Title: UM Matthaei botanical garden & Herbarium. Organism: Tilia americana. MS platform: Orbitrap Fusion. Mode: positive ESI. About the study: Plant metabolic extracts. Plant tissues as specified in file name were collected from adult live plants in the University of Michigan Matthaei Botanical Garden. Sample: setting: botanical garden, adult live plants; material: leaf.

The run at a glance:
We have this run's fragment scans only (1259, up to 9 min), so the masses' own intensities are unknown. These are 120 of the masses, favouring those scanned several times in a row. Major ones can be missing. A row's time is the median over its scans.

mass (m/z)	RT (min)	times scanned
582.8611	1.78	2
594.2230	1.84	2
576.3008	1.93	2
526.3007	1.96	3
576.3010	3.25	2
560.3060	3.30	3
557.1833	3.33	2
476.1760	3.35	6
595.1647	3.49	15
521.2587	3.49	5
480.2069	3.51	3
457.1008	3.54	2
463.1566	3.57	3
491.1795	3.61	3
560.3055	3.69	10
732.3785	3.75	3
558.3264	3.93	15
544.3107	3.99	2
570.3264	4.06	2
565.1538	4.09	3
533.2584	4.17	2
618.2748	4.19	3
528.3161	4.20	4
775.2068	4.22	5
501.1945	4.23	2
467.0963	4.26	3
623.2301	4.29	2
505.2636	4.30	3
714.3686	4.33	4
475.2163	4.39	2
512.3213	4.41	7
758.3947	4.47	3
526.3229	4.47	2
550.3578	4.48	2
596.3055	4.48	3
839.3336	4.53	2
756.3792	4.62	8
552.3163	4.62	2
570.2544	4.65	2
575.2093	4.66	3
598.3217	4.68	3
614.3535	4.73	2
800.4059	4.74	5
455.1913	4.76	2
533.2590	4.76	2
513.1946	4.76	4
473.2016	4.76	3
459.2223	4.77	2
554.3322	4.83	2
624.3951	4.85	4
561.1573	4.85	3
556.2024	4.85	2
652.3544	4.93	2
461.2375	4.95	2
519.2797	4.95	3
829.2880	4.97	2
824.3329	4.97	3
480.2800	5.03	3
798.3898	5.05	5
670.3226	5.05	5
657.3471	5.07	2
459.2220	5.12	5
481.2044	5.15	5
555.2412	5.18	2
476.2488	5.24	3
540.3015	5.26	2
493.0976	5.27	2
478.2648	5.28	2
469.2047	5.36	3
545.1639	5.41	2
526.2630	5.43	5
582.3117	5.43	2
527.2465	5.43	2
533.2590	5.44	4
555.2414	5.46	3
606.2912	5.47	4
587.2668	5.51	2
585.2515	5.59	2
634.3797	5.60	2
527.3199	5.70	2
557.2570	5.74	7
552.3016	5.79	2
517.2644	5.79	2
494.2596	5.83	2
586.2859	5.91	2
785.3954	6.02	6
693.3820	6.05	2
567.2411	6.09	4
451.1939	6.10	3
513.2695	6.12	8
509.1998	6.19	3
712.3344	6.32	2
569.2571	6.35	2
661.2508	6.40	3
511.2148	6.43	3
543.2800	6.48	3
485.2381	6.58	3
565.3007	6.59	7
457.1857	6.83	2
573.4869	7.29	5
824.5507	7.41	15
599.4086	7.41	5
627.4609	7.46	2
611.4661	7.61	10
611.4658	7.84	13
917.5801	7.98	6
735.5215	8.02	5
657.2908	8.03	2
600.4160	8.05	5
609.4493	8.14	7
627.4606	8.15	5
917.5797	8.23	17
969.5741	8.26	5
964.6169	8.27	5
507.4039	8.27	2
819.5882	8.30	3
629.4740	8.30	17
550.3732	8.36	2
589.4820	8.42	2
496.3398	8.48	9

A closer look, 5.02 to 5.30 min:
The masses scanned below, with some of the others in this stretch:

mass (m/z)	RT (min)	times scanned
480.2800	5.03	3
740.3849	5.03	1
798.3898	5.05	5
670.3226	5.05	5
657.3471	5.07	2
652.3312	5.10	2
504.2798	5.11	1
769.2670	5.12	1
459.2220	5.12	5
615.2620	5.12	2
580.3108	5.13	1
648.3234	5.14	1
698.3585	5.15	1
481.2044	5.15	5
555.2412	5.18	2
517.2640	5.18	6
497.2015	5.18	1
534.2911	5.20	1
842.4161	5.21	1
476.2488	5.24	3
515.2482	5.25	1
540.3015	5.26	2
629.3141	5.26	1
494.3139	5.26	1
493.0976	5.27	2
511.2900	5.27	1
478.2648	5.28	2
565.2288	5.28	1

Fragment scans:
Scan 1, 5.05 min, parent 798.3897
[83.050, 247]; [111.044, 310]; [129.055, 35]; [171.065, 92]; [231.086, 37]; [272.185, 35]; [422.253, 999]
Ion formula C39H60NO16+; adduct and structure open.
Peak formulas, by exact mass: 422.253 C23H36NO6+; 171.065 C8H11O4+; 111.044 C6H7O2+; 83.050 C5H7O+

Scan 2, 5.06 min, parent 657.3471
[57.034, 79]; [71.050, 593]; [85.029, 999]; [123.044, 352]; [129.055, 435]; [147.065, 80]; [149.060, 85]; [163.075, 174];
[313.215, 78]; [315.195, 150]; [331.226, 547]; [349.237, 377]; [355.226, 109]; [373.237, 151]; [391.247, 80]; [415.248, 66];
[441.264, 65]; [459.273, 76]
C33H53O13+; most likely C33H52O13 as [M+H]+. No structure assigned.
Peak formulas, by exact mass: 459.273 C27H39O6+ loss of C6H14O7; 415.248 C25H35O5+; 391.247 C23H35O5+; 373.237 C23H33O4+; 355.226 C23H31O3+; 349.237 C21H33O4+; 331.226 C21H31O3+; 315.195 C20H27O3+; 313.215 C21H29O2+; 163.075 C10H11O2+; 149.060 C9H9O2+; 147.065 C6H11O4+; 129.055 C6H9O3+; 123.044 C7H7O2+; 85.029 C4H5O2+; 71.050 C4H7O+; 57.034 C3H5O+

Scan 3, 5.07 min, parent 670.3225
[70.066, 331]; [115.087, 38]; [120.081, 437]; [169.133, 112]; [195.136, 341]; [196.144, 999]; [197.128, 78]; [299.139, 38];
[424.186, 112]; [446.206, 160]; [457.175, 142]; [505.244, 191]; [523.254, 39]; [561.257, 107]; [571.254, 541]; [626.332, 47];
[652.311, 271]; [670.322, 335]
C37H44N5O7+; most likely C37H43N5O7 as [M+H]+. No structure assigned. Class: Carboxylic acids and derivatives.
Peak formulas, by exact mass: 670.322 C37H44N5O7+ precursor; 652.311 C37H42N5O6+ loss of H2O; 626.332 C36H44N5O5+ loss of CO2; 571.254 C32H35N4O6+ loss of C5H9NO; 561.257 C32H37N2O7+ loss of C5H7N3; 505.244 C28H33N4O5+ loss of C9H11NO2; 457.175 C27H25N2O5+; 446.206 C26H28N3O4+; 424.186 C23H26N3O5+; 197.128 C10H17N2O2+; 196.144 C10H18N3O+; 195.136 C10H17N3O+•; 169.133 C9H17N2O+; 120.081 C8H10N+; 70.066 C4H8N+

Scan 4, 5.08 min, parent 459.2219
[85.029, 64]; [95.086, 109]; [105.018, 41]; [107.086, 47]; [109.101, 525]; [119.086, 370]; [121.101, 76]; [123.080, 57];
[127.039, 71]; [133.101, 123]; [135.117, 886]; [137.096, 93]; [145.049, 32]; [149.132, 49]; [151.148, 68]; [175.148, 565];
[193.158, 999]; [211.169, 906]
Tentatively CC1=CC(=O)CC(C)(C)C1CCC(C)OC1OC(COC(=O)CC(=O)O)C(O)C(O)C1O or a related isomer (C22H34O10, [M+H]+). Class: Fatty Acyls.
Peak formulas, by exact mass: 211.169 C13H23O2+; 193.158 C13H21O+; 175.148 C13H19+; 151.148 C11H19+; 149.132 C11H17+; 137.096 C9H13O+; 135.117 C10H15+; 133.101 C10H13+; 127.039 C6H7O3+; 123.080 C8H11O+; 121.101 C9H13+; 119.086 C9H11+; 109.101 C8H13+; 107.086 C8H11+; 105.018 C3H5O4+; 95.086 C7H11+; 85.029 C4H5O2+

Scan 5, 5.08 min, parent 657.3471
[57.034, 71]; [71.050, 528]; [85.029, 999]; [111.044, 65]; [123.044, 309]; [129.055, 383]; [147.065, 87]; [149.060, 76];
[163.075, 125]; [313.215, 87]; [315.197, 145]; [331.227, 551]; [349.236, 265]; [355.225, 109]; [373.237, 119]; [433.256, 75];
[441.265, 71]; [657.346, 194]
C33H53O13+; most likely C33H52O13 as [M+H]+. No structure assigned.
Peak formulas, by exact mass: 657.346 C33H53O13+ precursor; 373.237 C23H33O4+; 349.236 C21H33O4+; 331.227 C21H31O3+; 315.197 C20H27O3+; 313.215 C21H29O2+; 163.075 C10H11O2+; 149.060 C9H9O2+; 147.065 C6H11O4+; 129.055 C6H9O3+; 123.044 C7H7O2+; 111.044 C6H7O2+; 85.029 C4H5O2+; 71.050 C4H7O+; 57.034 C3H5O+

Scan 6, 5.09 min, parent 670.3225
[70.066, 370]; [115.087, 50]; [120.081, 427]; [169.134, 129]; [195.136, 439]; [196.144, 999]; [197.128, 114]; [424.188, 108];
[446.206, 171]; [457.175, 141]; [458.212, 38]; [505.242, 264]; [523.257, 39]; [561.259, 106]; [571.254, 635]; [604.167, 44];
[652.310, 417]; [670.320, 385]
C37H44N5O7+; most likely C37H43N5O7 as [M+H]+. No structure assigned. Class: Carboxylic acids and derivatives.
Peak formulas, by exact mass: 670.320 C37H44N5O7+ precursor; 652.310 C37H42N5O6+ loss of H2O; 571.254 C32H35N4O6+ loss of C5H9NO; 561.259 C32H37N2O7+ loss of C5H7N3; 505.242 C28H33N4O5+ loss of C9H11NO2; 457.175 C27H25N2O5+; 446.206 C26H28N3O4+; 424.188 C23H26N3O5+; 197.128 C10H17N2O2+; 196.144 C10H18N3O+; 195.136 C10H17N3O+•; 169.134 C9H17N2O+; 120.081 C8H10N+; 115.087 C5H11N2O+; 70.066 C4H8N+

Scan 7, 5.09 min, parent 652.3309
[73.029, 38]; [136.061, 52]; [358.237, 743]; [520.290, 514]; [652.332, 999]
Neutral losses: C5H8O4 to 520.290. Fragments with one fitting formula: 73.029 C3H5O2+. Ranked ion formulas (unconfirmed): C33H50NO12+, score 0.12. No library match.

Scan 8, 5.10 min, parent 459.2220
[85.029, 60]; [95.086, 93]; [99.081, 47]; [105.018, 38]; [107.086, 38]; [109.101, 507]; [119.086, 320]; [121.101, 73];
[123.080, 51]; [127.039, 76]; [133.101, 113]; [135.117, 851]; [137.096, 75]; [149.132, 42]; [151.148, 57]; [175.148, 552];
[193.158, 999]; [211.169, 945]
Tentatively CC1=CC(=O)CC(C)(C)C1CCC(C)OC1OC(COC(=O)CC(=O)O)C(O)C(O)C1O or a related isomer (C22H34O10, [M+H]+). Class: Fatty Acyls.
Peak formulas, by exact mass: 211.169 C13H23O2+; 193.158 C13H21O+; 175.148 C13H19+; 151.148 C11H19+; 149.132 C11H17+; 137.096 C9H13O+; 135.117 C10H15+; 133.101 C10H13+; 127.039 C6H7O3+; 123.080 C8H11O+; 121.101 C9H13+; 119.086 C9H11+; 109.101 C8H13+; 99.081 C6H11O+; 95.086 C7H11+; 85.029 C4H5O2+

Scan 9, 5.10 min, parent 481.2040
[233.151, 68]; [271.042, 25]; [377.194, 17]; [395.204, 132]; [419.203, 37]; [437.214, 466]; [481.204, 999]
Appears at about the same time as scan 4, and the two masses fit one molecule, C22H34O10, as [M+H]+ there and [M+Na]+ here. So this ion is probably C22H34NaO10+.
Structure candidates for C22H34O10 [M+Na]+, most likely first: CC1=CC(=O)CC(C)(C)C1CCC(C)OC1OC(COC(=O)CC(=O)O)C(O)C(O)C1O 0.35; other 0.65
Peak formulas, by exact mass: 481.204 C22H34NaO10+ precursor; 437.214 C21H34NaO8+ loss of CO2; 419.203 C21H32NaO7+ loss of CH2O3; 395.204 C19H32NaO7+ loss of C3H2O3; 271.042 C9H12NaO8+; 233.151 C13H22NaO2+

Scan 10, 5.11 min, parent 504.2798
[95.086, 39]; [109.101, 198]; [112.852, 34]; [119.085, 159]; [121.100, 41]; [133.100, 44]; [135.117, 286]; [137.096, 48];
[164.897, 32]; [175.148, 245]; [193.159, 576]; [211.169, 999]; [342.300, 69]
C24H42NO10+; most likely C24H38O10 as [M+NH4]+. No structure assigned. Class: Fatty Acyls.
Peak formulas, by exact mass: 342.300 C20H40NO3+ loss of C4H2O7; 211.169 C13H23O2+; 193.159 C13H21O+; 175.148 C13H19+; 137.096 C9H13O+; 135.117 C10H15+; 133.100 C10H13+; 121.100 C9H13+; 119.085 C9H11+; 109.101 C8H13+

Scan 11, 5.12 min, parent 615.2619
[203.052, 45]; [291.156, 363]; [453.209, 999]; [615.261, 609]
Ion formula C27H44NaO14+; adduct and structure open.
Peak formulas, by exact mass: 615.261 C27H44NaO14+ precursor; 453.209 C21H34NaO9+ loss of C6H10O5; 291.156 C15H24NaO4+; 203.052 C6H12NaO6+

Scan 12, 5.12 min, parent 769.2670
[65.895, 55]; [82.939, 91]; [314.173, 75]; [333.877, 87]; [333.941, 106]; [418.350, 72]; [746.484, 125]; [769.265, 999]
Ion formula C37H46NaO16+; adduct and structure open. A better scan would help confirm this.

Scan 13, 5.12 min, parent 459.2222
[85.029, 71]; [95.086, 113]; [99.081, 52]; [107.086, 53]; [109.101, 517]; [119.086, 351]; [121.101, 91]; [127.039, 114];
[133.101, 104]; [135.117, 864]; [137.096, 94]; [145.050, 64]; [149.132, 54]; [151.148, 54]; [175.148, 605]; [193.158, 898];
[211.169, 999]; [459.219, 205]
Tentatively CC1=CC(=O)CC(C)(C)C1CCC(C)OC1OC(COC(=O)CC(=O)O)C(O)C(O)C1O or a related isomer (C22H34O10, [M+H]+). Class: Fatty Acyls.
Peak formulas, by exact mass: 459.219 C22H35O10+ precursor; 211.169 C13H23O2+; 193.158 C13H21O+; 175.148 C13H19+; 151.148 C11H19+; 149.132 C11H17+; 145.050 C6H9O4+; 137.096 C9H13O+; 135.117 C10H15+; 133.101 C10H13+; 127.039 C6H7O3+; 121.101 C9H13+; 119.086 C9H11+; 109.101 C8H13+; 107.086 C8H11+; 99.081 C6H11O+; 95.086 C7H11+; 85.029 C4H5O2+

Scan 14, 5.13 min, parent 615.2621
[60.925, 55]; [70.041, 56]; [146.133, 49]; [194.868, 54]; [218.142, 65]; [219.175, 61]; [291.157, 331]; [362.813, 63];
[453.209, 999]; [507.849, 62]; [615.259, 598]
Ion formula probably C27H44NaO14+.
Peak formulas, by exact mass: 615.259 C27H44NaO14+ precursor; 453.209 C21H34NaO9+ loss of C6H10O5; 291.157 C15H24NaO4+; 219.175 C15H23O+

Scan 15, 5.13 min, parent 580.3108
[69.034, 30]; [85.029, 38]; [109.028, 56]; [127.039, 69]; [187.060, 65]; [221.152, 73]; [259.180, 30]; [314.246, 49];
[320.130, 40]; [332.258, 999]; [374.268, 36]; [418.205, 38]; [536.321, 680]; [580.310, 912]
Neutral losses: CO2 to 536.321. Fragments with one fitting formula: 109.028 C6H5O2+. No formula scored well. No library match.

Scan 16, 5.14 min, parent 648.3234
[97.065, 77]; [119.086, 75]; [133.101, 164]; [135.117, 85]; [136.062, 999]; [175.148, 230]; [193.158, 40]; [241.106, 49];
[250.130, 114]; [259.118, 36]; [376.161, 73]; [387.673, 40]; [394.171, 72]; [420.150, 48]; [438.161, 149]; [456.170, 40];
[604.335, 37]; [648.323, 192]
Fragments with one fitting formula: 135.117 C10H15+, 133.101 C10H13+, 119.086 C9H11+, 97.065 C6H9O+. No formula scored well. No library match.

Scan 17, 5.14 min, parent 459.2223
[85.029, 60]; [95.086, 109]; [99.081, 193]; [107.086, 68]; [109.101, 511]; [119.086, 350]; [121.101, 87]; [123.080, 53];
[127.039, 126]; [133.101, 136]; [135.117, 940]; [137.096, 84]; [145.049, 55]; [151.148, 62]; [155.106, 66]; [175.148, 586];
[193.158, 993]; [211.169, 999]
Tentatively CC1=CC(=O)CC(C)(C)C1CCC(C)OC1OC(COC(=O)CC(=O)O)C(O)C(O)C1O or a related isomer (C22H34O10, [M+H]+). Class: Fatty Acyls.
Peak formulas, by exact mass: 211.169 C13H23O2+; 193.158 C13H21O+; 175.148 C13H19+; 155.106 C9H15O2+; 151.148 C11H19+; 145.049 C6H9O4+; 137.096 C9H13O+; 135.117 C10H15+; 133.101 C10H13+; 127.039 C6H7O3+; 123.080 C8H11O+; 121.101 C9H13+; 119.086 C9H11+; 109.101 C8H13+; 107.086 C8H11+; 99.081 C6H11O+; 95.086 C7H11+; 85.029 C4H5O2+

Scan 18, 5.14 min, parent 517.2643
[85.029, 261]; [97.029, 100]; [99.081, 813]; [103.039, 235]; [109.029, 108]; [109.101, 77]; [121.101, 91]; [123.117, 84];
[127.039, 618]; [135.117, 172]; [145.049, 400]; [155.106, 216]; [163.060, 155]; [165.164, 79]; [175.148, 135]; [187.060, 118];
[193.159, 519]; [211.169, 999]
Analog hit: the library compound | CC1CCC2(O1)C(C)(C)CC(OC1OC(COC3OCC(O)(CO)C3O)C(O)C(O)C1O)CC2(C)O | [M+H-H2O]+ | delta +12.0000 | +C. Ion formula C25H41O11+. Treat the relationship as a lead only.
Peak formulas, by exact mass: 211.169 C13H23O2+; 193.159 C13H21O+; 175.148 C13H19+; 165.164 C12H21+; 155.106 C9H15O2+; 145.049 C6H9O4+; 135.117 C10H15+; 127.039 C6H7O3+; 123.117 C9H15+; 121.101 C9H13+; 109.101 C8H13+; 109.029 C6H5O2+; 99.081 C6H11O+; 97.029 C5H5O2+; 85.029 C4H5O2+

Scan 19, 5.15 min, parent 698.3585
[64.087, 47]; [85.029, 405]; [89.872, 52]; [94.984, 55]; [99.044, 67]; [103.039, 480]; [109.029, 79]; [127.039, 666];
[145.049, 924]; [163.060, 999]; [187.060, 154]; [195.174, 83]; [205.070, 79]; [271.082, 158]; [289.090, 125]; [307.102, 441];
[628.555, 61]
C31H56NO16+; most likely C31H52O16 as [M+NH4]+. No structure assigned.
Peak formulas, by exact mass: 307.102 C12H19O9+; 289.090 C12H17O8+; 271.082 C12H15O7+; 205.070 C8H13O6+; 195.174 C13H23O+; 187.060 C8H11O5+; 163.060 C6H11O5+; 145.049 C6H9O4+; 127.039 C6H7O3+; 109.029 C6H5O2+; 103.039 C4H7O3+; 99.044 C5H7O2+; 85.029 C4H5O2+

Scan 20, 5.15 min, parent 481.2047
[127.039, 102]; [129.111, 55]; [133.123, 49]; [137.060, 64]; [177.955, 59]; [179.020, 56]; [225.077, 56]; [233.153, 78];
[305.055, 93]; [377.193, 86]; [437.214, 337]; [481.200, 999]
Comes out with scan 4, and together they fit one molecule, C22H34O10, as [M+H]+ there and [M+Na]+ here. Without that clue: Neutral losses: CO2 to 437.214. Fragments with one fitting formula: 133.123 C7H17O2+. No formula scored well. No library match.

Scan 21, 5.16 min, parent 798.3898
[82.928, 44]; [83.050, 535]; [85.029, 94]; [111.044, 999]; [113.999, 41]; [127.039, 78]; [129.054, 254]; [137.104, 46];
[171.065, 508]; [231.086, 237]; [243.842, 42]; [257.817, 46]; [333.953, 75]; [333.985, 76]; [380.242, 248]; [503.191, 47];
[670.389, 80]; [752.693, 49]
Ion formula C39H60NO16+; adduct and structure open. Class: Steroids and steroid derivatives.
Peak formulas, by exact mass: 503.191 C26H31O10+; 380.242 C21H34NO5+; 231.086 C10H15O6+; 171.065 C8H11O4+; 129.054 C6H9O3+; 127.039 C6H7O3+; 111.044 C6H7O2+; 85.029 C4H5O2+; 83.050 C5H7O+

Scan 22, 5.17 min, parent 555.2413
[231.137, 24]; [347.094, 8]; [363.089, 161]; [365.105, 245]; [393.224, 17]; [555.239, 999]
C25H40NaO12+; most likely C25H40O12 as [M+Na]+. No structure assigned.
Peak formulas, by exact mass: 555.239 C25H40NaO12+ precursor; 393.224 C20H34NaO6+ loss of C5H6O6; 365.105 C12H22NaO11+ loss of C13H18O; 363.089 C12H20NaO11+ loss of C13H20O; 231.137 C13H20NaO2+

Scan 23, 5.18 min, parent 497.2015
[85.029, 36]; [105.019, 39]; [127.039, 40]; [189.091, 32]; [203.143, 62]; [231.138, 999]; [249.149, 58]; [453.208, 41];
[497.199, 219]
C24H33O11+; most likely C24H32O11 as [M+H]+. No structure assigned.
Peak formulas, by exact mass: 497.199 C24H33O11+ precursor; 249.149 C15H21O3+; 231.138 C15H19O2+; 203.143 C14H19O+; 127.039 C6H7O3+

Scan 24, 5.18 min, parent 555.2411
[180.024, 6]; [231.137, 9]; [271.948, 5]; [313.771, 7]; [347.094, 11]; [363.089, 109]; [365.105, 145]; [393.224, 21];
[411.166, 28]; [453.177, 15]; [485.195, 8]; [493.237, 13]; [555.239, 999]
C25H40NaO12+; most likely C25H40O12 as [M+Na]+. No structure assigned.
Peak formulas, by exact mass: 555.239 C25H40NaO12+ precursor; 453.177 C22H29O10+; 411.166 C20H27O9+; 393.224 C20H34NaO6+ loss of C5H6O6; 365.105 C12H22NaO11+ loss of C13H18O; 363.089 C12H20NaO11+ loss of C13H20O; 347.094 C12H20NaO10+; 231.137 C13H20NaO2+

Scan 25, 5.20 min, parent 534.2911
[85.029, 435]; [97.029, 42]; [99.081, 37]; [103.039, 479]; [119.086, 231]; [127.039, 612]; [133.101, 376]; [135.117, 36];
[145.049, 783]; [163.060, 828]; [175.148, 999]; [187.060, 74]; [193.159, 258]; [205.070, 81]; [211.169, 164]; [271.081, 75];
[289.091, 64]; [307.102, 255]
C25H44NO11+; most likely C25H40O11 as [M+NH4]+. No structure assigned. Class: Saccharolipids.
Peak formulas, by exact mass: 307.102 C12H19O9+; 289.091 C12H17O8+; 271.081 C12H15O7+; 211.169 C13H23O2+; 205.070 C8H13O6+; 193.159 C13H21O+; 187.060 C8H11O5+; 175.148 C13H19+; 163.060 C6H11O5+; 145.049 C6H9O4+; 133.101 C10H13+; 127.039 C6H7O3+; 119.086 C9H11+; 103.039 C4H7O3+; 97.029 C5H5O2+; 85.029 C4H5O2+

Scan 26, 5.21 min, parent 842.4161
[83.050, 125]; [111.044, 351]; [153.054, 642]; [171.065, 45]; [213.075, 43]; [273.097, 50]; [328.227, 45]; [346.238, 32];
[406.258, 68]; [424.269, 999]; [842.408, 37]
Fragments with one fitting formula: 111.044 C6H7O2+, 83.050 C5H7O+. No formula scored well. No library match.

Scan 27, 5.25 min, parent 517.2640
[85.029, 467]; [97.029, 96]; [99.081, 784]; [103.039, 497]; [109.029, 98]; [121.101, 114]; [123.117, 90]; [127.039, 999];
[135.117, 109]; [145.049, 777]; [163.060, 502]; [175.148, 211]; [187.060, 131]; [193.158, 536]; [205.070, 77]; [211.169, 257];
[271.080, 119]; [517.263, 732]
Elutes with scan 25, and together they fit one molecule, C25H40O11, as [M+NH4]+ there and [M+H]+ here. The ion is then C25H41O11+.
Peak formulas, by exact mass: 517.263 C25H41O11+ precursor; 271.080 C12H15O7+; 211.169 C13H23O2+; 205.070 C8H13O6+; 193.158 C13H21O+; 187.060 C8H11O5+; 175.148 C13H19+; 163.060 C6H11O5+; 145.049 C6H9O4+; 135.117 C10H15+; 127.039 C6H7O3+; 123.117 C9H15+; 121.101 C9H13+; 109.029 C6H5O2+; 103.039 C4H7O3+; 99.081 C6H11O+; 97.029 C5H5O2+; 85.029 C4H5O2+

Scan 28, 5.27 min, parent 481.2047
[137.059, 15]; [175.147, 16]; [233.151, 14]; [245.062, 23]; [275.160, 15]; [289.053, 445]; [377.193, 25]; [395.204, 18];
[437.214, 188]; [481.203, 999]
Elutes with scan 4, and together they fit one molecule, C22H34O10, as [M+H]+ there and [M+Na]+ here. So this ion is probably C22H34NaO10+.
Structure candidates for C22H34O10 [M+Na]+, most likely first: CC1=CC(O)CC(C)(C)C1C=CC(C)OC1OC(COC(=O)CC(=O)O)C(O)C(O)C1O (in silico) 0.10; CC1=C(C=CC(C)O)C(C)(C)CC(OC2OC(COC(=O)CC(=O)O)C(O)C(O)C2O)C1 (in silico) 0.04; other 0.86
Peak formulas, by exact mass: 481.203 C22H34NaO10+ precursor; 437.214 C21H34NaO8+ loss of CO2; 377.193 C19H30NaO6+ loss of C3H4O4; 289.053 C9H14NaO9+ loss of C13H20O; 245.062 C8H14NaO7+

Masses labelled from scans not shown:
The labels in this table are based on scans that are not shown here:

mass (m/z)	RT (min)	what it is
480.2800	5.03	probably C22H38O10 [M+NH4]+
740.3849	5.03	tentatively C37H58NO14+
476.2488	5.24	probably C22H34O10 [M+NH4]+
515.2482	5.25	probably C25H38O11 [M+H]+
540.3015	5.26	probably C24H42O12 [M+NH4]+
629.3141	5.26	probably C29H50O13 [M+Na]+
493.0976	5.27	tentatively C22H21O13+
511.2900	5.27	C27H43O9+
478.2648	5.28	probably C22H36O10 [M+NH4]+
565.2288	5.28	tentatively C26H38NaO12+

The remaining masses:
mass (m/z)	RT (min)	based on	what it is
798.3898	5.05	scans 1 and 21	C39H60NO16+
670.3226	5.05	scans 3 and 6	probably C37H43N5O7 [M+H]+
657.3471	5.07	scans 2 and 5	probably C33H52O13 [M+H]+
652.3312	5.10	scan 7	unknown
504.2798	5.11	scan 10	probably C24H38O10 [M+NH4]+
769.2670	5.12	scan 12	probably C37H46NaO16+
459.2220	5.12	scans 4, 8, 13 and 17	tentatively CC1=CC(=O)CC(C)(C)C1CCC(C)OC1OC(COC(=O)CC(=O)O)C(O)C(O)C1O or an isomer, C22H34O10 [M+H]+
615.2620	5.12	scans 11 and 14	C27H44NaO14+
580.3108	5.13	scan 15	unknown
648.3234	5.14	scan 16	unknown
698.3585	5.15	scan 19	probably C31H52O16 [M+NH4]+
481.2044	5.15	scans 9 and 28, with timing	probably [M+Na]+ of the molecule that gives 459.2220 (C22H34O10)
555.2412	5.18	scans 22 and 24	probably C25H40O12 [M+Na]+
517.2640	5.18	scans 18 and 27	probably C25H40O11 [M+H]+
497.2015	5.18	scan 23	probably C24H32O11 [M+H]+
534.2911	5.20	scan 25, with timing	probably [M+NH4]+ of the molecule that gives 517.2640 (C25H40O11)
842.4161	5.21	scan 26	unknown
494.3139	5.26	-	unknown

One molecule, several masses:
- At 5.12 min, 2 masses probably come from one molecule, tentatively CC1=CC(=O)CC(C)(C)C1CCC(C)OC1OC(COC(=O)CC(=O)O)C(O)C(O)C1O or an isomer (C22H34O10): 459.2220 [M+H]+ and 481.2044 [M+Na]+.
- At 5.18 min, 2 masses probably come from one molecule, C25H40O11: 517.2640 [M+H]+ and 534.2911 [M+NH4]+.